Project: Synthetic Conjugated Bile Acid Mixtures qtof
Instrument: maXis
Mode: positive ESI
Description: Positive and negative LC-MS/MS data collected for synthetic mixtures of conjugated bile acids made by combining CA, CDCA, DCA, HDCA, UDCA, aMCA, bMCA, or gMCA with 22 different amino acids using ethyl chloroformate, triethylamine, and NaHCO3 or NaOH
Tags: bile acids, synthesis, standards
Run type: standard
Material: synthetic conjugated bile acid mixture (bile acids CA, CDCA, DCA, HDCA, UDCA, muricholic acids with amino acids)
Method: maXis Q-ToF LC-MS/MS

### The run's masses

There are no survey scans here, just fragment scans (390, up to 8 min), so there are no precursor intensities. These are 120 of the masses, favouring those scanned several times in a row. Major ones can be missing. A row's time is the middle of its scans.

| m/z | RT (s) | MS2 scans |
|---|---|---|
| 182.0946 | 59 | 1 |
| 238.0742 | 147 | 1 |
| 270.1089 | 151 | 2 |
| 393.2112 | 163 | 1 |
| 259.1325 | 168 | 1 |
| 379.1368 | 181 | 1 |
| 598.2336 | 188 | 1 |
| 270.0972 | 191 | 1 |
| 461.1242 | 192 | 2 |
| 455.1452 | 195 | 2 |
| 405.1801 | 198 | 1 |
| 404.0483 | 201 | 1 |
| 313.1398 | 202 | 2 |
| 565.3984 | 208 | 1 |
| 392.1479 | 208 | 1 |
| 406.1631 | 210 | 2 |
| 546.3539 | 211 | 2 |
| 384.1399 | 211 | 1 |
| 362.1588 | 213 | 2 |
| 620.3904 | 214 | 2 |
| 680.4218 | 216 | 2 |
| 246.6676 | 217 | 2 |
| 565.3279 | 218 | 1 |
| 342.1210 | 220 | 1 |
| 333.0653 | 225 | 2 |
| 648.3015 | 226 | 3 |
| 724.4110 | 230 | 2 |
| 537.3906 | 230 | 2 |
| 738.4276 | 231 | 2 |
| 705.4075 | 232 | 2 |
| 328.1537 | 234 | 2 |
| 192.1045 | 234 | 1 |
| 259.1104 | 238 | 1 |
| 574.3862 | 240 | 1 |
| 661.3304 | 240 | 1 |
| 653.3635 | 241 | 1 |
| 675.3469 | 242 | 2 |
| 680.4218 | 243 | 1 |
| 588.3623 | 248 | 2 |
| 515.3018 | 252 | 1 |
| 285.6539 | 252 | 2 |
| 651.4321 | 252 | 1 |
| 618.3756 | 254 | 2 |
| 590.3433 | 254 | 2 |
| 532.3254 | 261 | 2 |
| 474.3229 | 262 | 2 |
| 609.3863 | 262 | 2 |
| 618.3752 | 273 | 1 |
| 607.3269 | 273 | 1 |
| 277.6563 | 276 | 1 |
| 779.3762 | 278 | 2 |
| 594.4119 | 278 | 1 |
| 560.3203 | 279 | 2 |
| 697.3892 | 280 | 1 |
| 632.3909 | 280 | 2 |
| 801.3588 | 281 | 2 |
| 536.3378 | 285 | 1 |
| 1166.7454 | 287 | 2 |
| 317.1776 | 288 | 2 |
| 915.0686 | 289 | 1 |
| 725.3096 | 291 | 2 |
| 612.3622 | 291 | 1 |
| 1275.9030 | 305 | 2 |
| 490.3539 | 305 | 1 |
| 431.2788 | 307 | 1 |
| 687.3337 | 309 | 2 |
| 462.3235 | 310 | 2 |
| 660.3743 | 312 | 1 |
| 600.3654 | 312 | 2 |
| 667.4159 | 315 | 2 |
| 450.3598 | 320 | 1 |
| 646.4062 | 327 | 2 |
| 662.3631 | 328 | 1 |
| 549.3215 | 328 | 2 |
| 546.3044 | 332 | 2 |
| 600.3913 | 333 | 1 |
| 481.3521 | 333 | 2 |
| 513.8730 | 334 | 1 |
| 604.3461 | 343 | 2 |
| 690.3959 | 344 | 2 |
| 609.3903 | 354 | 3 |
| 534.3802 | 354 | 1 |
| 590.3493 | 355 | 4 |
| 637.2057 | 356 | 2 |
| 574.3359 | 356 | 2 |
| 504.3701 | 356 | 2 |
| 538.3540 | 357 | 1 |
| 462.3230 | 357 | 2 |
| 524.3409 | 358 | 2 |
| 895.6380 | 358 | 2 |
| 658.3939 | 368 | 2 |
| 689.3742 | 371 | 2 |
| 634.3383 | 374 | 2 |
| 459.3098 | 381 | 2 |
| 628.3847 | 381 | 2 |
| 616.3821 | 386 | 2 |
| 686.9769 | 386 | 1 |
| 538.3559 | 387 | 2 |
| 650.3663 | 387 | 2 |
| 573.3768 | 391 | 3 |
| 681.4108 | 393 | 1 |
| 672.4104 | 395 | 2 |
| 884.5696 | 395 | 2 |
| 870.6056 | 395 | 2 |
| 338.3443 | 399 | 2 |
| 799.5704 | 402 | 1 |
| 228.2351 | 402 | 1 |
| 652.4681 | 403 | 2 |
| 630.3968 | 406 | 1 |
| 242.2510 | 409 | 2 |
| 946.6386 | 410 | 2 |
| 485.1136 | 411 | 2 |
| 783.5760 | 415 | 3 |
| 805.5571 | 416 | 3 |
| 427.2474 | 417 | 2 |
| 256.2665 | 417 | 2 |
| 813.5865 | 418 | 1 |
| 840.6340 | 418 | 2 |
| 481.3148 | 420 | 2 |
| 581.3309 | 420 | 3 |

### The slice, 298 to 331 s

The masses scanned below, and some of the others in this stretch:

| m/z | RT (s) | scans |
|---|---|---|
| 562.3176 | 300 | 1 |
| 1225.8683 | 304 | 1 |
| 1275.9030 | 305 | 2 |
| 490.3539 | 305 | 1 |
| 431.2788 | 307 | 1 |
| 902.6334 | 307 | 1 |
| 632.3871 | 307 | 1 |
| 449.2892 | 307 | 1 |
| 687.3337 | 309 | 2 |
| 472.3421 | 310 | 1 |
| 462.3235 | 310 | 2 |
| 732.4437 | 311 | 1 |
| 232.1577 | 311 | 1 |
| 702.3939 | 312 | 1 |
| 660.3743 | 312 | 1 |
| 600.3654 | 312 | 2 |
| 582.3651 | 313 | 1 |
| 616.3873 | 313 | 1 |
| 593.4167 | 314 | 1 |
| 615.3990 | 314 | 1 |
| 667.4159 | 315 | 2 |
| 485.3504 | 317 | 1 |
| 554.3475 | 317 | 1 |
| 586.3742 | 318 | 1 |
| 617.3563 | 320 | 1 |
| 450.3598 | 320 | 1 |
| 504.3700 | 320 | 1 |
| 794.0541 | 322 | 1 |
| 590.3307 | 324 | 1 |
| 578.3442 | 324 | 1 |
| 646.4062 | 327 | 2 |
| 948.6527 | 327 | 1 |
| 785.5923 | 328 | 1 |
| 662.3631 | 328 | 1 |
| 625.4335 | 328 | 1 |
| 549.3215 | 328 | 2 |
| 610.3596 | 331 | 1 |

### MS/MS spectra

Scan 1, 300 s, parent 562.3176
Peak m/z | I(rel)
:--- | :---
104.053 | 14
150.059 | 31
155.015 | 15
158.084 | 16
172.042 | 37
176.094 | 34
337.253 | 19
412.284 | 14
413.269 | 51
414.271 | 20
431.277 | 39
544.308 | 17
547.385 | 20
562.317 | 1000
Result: Likely Met-CA, CSCCC(NC(=O)CCC(C)C1CCC2C3C(O)CC4CC(O)CCC4(C)C3CC(O)C12C)C(=O)O or a close isomer (C29H49NO6S, [M+Na]+). Confidence 0.87. Class: Steroids and steroid derivatives.
Peak formulas, by exact mass: 104.053 C4H10NS+; 150.059 C5H12NO2S+; 172.042 C5H11NNaO2S+; 176.094 C7H14NO4+; 544.308 C29H47NNaO5S+ loss of H2O; 562.317 C29H49NNaO6S+ precursor

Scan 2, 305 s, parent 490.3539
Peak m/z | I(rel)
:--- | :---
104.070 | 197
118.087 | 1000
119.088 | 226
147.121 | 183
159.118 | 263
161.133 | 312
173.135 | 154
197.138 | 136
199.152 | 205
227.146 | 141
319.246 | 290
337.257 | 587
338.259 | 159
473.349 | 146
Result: The ion is C29H48NO5+. Confidence 0.97. Class: Steroids and steroid derivatives. This scan alone may not settle the call.
Peak formulas, by exact mass: 104.070 C4H10NO2+; 118.087 C5H12NO2+; 159.118 C12H15+; 161.133 C12H17+; 173.135 C13H17+

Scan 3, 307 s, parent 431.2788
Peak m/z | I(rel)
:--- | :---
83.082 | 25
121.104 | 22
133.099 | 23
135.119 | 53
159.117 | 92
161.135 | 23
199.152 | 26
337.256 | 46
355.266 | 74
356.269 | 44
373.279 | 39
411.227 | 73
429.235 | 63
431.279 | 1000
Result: Tentative composition C24H40NaO5+.

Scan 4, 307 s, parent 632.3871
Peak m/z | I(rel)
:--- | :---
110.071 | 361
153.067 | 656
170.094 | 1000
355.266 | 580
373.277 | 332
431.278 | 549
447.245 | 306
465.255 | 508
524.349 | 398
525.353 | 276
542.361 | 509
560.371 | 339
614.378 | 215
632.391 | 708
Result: Mass differences fit H2O to 614.378. Formula: undetermined. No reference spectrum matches.

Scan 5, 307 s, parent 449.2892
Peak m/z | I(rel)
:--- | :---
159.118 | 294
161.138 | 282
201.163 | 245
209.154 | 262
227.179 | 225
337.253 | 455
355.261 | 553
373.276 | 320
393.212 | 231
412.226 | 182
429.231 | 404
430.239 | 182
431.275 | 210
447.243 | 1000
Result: Tentative composition C24H42NaO6+. Another ion of the same compound would help confirm this. Confidence 0.69.
Peak formulas, by exact mass: 159.118 C12H15+; 355.261 C22H36NaO2+ loss of C2H6O4

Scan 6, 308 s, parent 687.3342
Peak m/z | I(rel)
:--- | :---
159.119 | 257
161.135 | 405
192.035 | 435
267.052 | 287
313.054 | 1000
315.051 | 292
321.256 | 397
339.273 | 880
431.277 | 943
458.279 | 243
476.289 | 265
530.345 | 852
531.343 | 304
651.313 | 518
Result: Mass differences fit 2 H2O to 651.313. Formula: undetermined. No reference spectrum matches.

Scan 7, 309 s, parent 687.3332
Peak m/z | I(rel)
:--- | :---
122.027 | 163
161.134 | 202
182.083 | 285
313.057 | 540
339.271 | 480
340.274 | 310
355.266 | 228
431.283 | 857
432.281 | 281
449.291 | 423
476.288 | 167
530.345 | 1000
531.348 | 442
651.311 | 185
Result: Mass differences fit 2 H2O to 651.311. By mass alone: 161.134 C12H17+. Formula: undetermined. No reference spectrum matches.

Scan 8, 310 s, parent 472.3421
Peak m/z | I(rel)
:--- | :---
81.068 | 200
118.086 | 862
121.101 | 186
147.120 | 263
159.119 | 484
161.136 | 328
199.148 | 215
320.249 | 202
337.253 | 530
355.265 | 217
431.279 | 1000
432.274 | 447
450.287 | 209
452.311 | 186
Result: The ion is C29H46NO4+.

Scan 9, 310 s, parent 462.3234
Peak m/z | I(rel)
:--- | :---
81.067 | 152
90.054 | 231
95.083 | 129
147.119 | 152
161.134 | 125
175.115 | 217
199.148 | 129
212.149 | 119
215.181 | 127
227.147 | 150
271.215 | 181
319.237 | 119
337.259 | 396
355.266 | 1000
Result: The ion is C27H44NO5+. Confidence 0.99. Class: Steroids and steroid derivatives.
Peak formulas, by exact mass: 90.054 C3H8NO2+; 147.119 C11H15+; 161.134 C12H17+; 199.148 C15H19+; 215.181 C16H23+; 355.266 C24H35O2+

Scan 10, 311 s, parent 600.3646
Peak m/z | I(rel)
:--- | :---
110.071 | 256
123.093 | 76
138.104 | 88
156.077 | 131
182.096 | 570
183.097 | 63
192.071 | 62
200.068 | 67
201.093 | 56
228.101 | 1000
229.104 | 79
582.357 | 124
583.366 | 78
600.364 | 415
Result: Mass differences fit H2O to 582.357. By mass alone: 123.093 C7H11N2+. Tentative formulas, best first: C33H50N3O7+, score 0.15; C31H51N3NaO7+, score 0.10. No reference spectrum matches.

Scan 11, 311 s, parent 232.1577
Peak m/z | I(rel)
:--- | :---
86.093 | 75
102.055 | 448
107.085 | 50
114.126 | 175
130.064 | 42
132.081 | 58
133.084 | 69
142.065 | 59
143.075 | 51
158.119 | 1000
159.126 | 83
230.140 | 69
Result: Formula: undetermined. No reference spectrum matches.

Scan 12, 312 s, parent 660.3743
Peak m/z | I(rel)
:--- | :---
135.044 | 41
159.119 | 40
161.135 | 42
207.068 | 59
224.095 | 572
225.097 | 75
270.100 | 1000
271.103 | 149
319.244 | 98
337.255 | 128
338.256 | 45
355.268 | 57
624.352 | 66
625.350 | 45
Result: C36H54NO10+; most likely C36H53NO10 as [M+H]+. No structure assigned. Confidence 0.75.
Peak formulas, by exact mass: 135.044 C8H7O2+; 159.119 C12H15+; 207.068 C11H11O4+; 224.095 C11H14NO4+; 270.100 C12H16NO6+; 319.244 C24H31+; 337.255 C24H33O+; 355.268 C24H35O2+; 624.352 C36H50NO8+ loss of 2 H2O

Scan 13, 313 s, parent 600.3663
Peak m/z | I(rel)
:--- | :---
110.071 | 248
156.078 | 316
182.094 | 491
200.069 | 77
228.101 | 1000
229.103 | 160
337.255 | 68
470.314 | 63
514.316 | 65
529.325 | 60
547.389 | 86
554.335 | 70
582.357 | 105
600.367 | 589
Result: Mass differences fit H2O to 582.357. Tentative formulas, best first: C33H50N3O7+, score 0.23. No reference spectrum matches.

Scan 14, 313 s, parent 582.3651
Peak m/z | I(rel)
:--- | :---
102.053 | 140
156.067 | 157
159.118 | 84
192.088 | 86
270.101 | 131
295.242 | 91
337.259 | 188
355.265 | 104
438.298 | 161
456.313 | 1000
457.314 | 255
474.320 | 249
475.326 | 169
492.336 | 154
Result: Tentative composition C31H52NO9+. Confidence 0.52.
Peak formulas, by exact mass: 156.067 C7H10NO3+; 159.118 C12H15+; 192.088 C7H14NO5+; 295.242 C22H31+; 337.259 C17H37O6+; 355.265 C24H35O2+; 456.313 C28H42NO4+; 475.326 C25H47O8+; 492.336 C28H46NO6+ loss of C3H6O3

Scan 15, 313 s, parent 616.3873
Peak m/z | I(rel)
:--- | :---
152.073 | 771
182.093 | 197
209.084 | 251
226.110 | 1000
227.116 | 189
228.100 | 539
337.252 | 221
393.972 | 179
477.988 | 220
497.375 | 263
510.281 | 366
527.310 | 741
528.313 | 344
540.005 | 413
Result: By mass alone: 152.073 C8H10NO2+. Formula: undetermined. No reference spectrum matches.

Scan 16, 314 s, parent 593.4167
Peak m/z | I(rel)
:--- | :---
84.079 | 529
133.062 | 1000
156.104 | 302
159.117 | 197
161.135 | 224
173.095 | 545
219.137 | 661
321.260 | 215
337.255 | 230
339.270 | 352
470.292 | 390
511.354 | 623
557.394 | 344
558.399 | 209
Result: Tentative composition C33H57N2O7+. Confidence 0.54.
Peak formulas, by exact mass: 133.062 C4H9N2O3+; 159.117 C12H15+; 219.137 C9H19N2O4+; 321.260 C24H33+; 339.270 C24H35O+; 511.354 C31H47N2O4+; 557.394 C33H53N2O5+ loss of 2 H2O

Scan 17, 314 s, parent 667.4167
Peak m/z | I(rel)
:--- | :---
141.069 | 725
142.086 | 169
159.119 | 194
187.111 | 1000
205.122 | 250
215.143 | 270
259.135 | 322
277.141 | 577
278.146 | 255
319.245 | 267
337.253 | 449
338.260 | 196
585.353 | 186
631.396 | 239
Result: Mass differences fit 2 H2O to 631.396. Formula: undetermined. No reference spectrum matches.

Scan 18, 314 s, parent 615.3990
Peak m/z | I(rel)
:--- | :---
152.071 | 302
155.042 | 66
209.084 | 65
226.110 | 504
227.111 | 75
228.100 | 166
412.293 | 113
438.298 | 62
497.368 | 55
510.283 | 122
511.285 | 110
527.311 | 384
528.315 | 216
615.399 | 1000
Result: Tentative composition C33H56N2NaO7+. Another ion of the same compound would help confirm this. Confidence 0.72.
Peak formulas, by exact mass: 152.071 C8H10NO2+; 226.110 C11H16NO4+; 228.100 C12H15NNaO2+; 438.298 C26H41NNaO3+; 497.368 C32H49O4+; 527.311 C28H44N2NaO6+ loss of C5H12O; 615.399 C33H56N2NaO7+ precursor

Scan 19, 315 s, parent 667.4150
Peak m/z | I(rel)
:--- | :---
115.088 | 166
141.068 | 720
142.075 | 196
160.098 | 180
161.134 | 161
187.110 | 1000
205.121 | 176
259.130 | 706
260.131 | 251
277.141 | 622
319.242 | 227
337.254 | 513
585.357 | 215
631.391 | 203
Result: By mass alone: 161.134 C12H17+, 115.088 C5H11N2O+. Formula: undetermined. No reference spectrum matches.

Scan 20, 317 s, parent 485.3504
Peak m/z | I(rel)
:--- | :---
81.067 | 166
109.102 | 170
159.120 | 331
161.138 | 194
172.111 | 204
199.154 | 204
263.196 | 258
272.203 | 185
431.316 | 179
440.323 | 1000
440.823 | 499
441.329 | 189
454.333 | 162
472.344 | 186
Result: By mass alone: 109.102 C8H13+. Formula: undetermined. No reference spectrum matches.

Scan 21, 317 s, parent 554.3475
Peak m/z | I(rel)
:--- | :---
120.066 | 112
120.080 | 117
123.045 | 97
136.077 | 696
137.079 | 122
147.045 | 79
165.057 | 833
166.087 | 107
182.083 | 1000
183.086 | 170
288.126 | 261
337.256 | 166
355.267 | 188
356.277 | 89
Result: The ion is C33H48NO6+. Confidence 1.00. Class: Steroids and steroid derivatives.
Peak formulas, by exact mass: 120.066 C4H10NO3+; 120.080 C8H10N+; 123.045 C7H7O2+; 136.077 C8H10NO+; 147.045 C9H7O2+; 165.057 C9H9O3+; 166.087 C9H12NO2+; 182.083 C9H12NO3+; 288.126 C16H18NO4+; 337.256 C24H33O+; 355.267 C24H35O2+

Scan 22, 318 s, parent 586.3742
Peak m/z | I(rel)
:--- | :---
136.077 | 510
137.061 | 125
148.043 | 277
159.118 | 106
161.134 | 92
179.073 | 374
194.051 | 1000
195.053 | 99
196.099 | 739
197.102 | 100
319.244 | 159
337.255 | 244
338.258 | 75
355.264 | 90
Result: C34H52NO7+; most likely C34H51NO7 as [M+H]+. No structure assigned. Confidence 0.94. Class: Steroids and steroid derivatives.
Peak formulas, by exact mass: 136.077 C8H10NO+; 137.061 C8H9O2+; 159.118 C12H15+; 161.134 C12H17+; 196.099 C10H14NO3+; 319.244 C24H31+; 337.255 C24H33O+; 355.264 C24H35O2+
Possible structures for C34H51NO7 [M+H]+ (probability): COC(=O)C(Cc1ccc(O)cc1)NC(=O)CCC(C)C1CCC2C3C(O)C(O)C4CC(O)CCC4(C)C3CCC12C (in silico) 0.19; something else 0.81

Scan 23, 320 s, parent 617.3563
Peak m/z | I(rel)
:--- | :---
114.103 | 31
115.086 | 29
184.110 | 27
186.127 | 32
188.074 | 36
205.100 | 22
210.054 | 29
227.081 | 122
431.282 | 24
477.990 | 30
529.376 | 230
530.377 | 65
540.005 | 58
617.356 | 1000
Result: C35H50N2NaO6+; most likely C35H50N2O6 as [M+Na]+. No structure assigned. Confidence 0.89.
Peak formulas, by exact mass: 115.086 C5H11N2O+; 184.110 C11H15NNa+; 186.127 C11H17NNa+; 210.054 C11H9NNaO2+; 529.376 C33H50N2NaO2+ loss of C2O4; 617.356 C35H50N2NaO6+ precursor
Possible structures for C35H50N2O6 [M+Na]+ (probability): CC(CCC(=O)O)C1CCC2C3C(O)CC4CC(NC(Cc5c[nH]c6ccccc56)C(=O)O)CCC4(C)C3CC(O)C12C 0.09; Trp-bMCA, CC(CCC(=O)NC(Cc1c[nH]c2ccccc12)C(=O)O)C1CCC2C3C(O)C(O)C4CC(O)CCC4(C)C3CCC12C (in silico) 0.04; something else 0.87

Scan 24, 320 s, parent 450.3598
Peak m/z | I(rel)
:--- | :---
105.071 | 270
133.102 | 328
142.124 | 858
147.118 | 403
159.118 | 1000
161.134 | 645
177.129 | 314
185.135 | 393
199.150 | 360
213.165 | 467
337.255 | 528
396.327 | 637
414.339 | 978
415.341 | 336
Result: The ion is C27H48NO4+. Confidence 1.00. Class: Steroids and steroid derivatives.
Peak formulas, by exact mass: 105.071 C8H9+; 133.102 C10H13+; 142.124 C8H16NO+; 147.118 C11H15+; 159.118 C12H15+; 161.134 C12H17+; 177.129 C12H17O+; 185.135 C14H17+; 199.150 C15H19+; 213.165 C16H21+; 337.255 C24H33O+; 396.327 C27H42NO+ loss of 3 H2O; 414.339 C27H44NO2+ loss of 2 H2O

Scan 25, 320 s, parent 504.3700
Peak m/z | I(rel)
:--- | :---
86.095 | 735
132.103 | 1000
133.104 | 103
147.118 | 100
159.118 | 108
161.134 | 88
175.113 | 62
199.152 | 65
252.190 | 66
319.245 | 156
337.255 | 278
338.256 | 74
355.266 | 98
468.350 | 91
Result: C30H50NO5+; most likely C30H49NO5 as [M+H]+. No structure assigned.

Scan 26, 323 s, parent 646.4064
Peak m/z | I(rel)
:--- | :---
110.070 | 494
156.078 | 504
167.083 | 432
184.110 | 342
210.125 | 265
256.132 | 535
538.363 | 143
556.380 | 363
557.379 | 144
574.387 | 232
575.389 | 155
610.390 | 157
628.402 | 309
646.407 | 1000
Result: Tentative composition C35H56N3O8+. Confidence 0.54.
Peak formulas, by exact mass: 156.078 C6H10N3O2+; 167.083 C8H11N2O2+; 210.125 C10H16N3O2+; 256.132 C11H18N3O4+; 556.380 C32H50N3O5+ loss of C3H6O3; 557.379 C29H53N2O8+ loss of C6H3N; 574.387 C32H52N3O6+ loss of C3H4O2; 610.390 C35H52N3O6+ loss of 2 H2O; 628.402 C35H54N3O7+ loss of H2O; 646.407 C35H56N3O8+ precursor

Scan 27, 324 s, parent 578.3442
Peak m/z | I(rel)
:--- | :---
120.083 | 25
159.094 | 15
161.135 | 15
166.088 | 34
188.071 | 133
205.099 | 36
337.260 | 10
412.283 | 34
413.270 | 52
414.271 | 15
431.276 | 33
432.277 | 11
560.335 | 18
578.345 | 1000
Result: Tentative composition C33H49NNaO6+. This scan alone may not settle the call. Confidence 0.78.
Peak formulas, by exact mass: 120.083 C8H10N+; 161.135 C12H17+; 166.088 C9H12NO2+; 188.071 C11H10NO2+; 337.260 C17H37O6+; 412.283 C24H39NNaO3+; 560.335 C33H47NNaO5+ loss of H2O; 578.345 C33H49NNaO6+ precursor

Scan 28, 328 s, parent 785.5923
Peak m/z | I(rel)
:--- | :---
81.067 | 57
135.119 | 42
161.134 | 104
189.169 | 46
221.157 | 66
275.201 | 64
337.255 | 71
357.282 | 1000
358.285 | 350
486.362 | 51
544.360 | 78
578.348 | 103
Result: The ion is C48H81O8+. Confidence 0.99.
Peak formulas, by exact mass: 135.119 C10H15+; 161.134 C12H17+; 275.201 C18H27O2+; 337.255 C24H33O+; 357.282 C24H37O2+

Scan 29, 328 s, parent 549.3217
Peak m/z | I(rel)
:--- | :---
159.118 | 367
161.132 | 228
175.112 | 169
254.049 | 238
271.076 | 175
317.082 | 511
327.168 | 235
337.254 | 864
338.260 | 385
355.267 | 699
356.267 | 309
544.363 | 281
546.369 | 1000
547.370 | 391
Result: By mass alone: 159.118 C12H15+. Formula: undetermined. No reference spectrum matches.

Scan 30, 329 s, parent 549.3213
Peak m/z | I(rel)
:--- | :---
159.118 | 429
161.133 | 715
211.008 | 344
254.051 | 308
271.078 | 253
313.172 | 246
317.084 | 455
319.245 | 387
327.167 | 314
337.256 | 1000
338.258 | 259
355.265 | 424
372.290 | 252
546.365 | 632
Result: By mass alone: 161.133 C12H17+, 159.118 C12H15+. Formula: undetermined. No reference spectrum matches.

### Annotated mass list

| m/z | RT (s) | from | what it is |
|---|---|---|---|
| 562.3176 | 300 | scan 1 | likely Met-CA or an isomer, C29H49NO6S [M+Na]+ |
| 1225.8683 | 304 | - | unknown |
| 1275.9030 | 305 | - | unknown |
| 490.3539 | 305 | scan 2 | probably C29H48NO5+ |
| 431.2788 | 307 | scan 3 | tentatively C24H40NaO5+ |
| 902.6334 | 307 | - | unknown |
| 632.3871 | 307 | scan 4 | unknown |
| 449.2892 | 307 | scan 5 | tentatively C24H42NaO6+ |
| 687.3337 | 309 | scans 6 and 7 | unknown |
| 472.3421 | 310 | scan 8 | probably C29H46NO4+ |
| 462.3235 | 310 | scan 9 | C27H44NO5+ |
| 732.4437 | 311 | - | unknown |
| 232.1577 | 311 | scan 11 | unknown |
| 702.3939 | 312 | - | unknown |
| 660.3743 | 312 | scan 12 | probably C36H53NO10 [M+H]+ |
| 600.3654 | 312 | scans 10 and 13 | unknown |
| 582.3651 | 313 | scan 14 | tentatively C31H52NO9+ |
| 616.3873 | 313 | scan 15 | unknown |
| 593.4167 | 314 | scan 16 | tentatively C33H57N2O7+ |
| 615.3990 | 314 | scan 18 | tentatively C33H56N2NaO7+ |
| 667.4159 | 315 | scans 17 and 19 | unknown |
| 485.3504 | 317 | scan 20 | unknown |
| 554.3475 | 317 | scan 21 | C33H48NO6+ |
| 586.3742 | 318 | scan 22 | probably C34H51NO7 [M+H]+ |
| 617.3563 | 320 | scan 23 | probably C35H50N2O6 [M+Na]+ |
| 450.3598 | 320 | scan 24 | C27H48NO4+ |
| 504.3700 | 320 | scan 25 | probably C30H49NO5 [M+H]+ |
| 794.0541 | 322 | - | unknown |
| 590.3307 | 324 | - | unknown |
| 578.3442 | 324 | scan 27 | tentatively C33H49NNaO6+ |
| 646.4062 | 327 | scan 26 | tentatively C35H56N3O8+ |
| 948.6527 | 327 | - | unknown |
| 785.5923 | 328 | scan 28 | C48H81O8+ |
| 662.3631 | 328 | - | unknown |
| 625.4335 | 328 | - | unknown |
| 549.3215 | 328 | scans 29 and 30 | unknown |
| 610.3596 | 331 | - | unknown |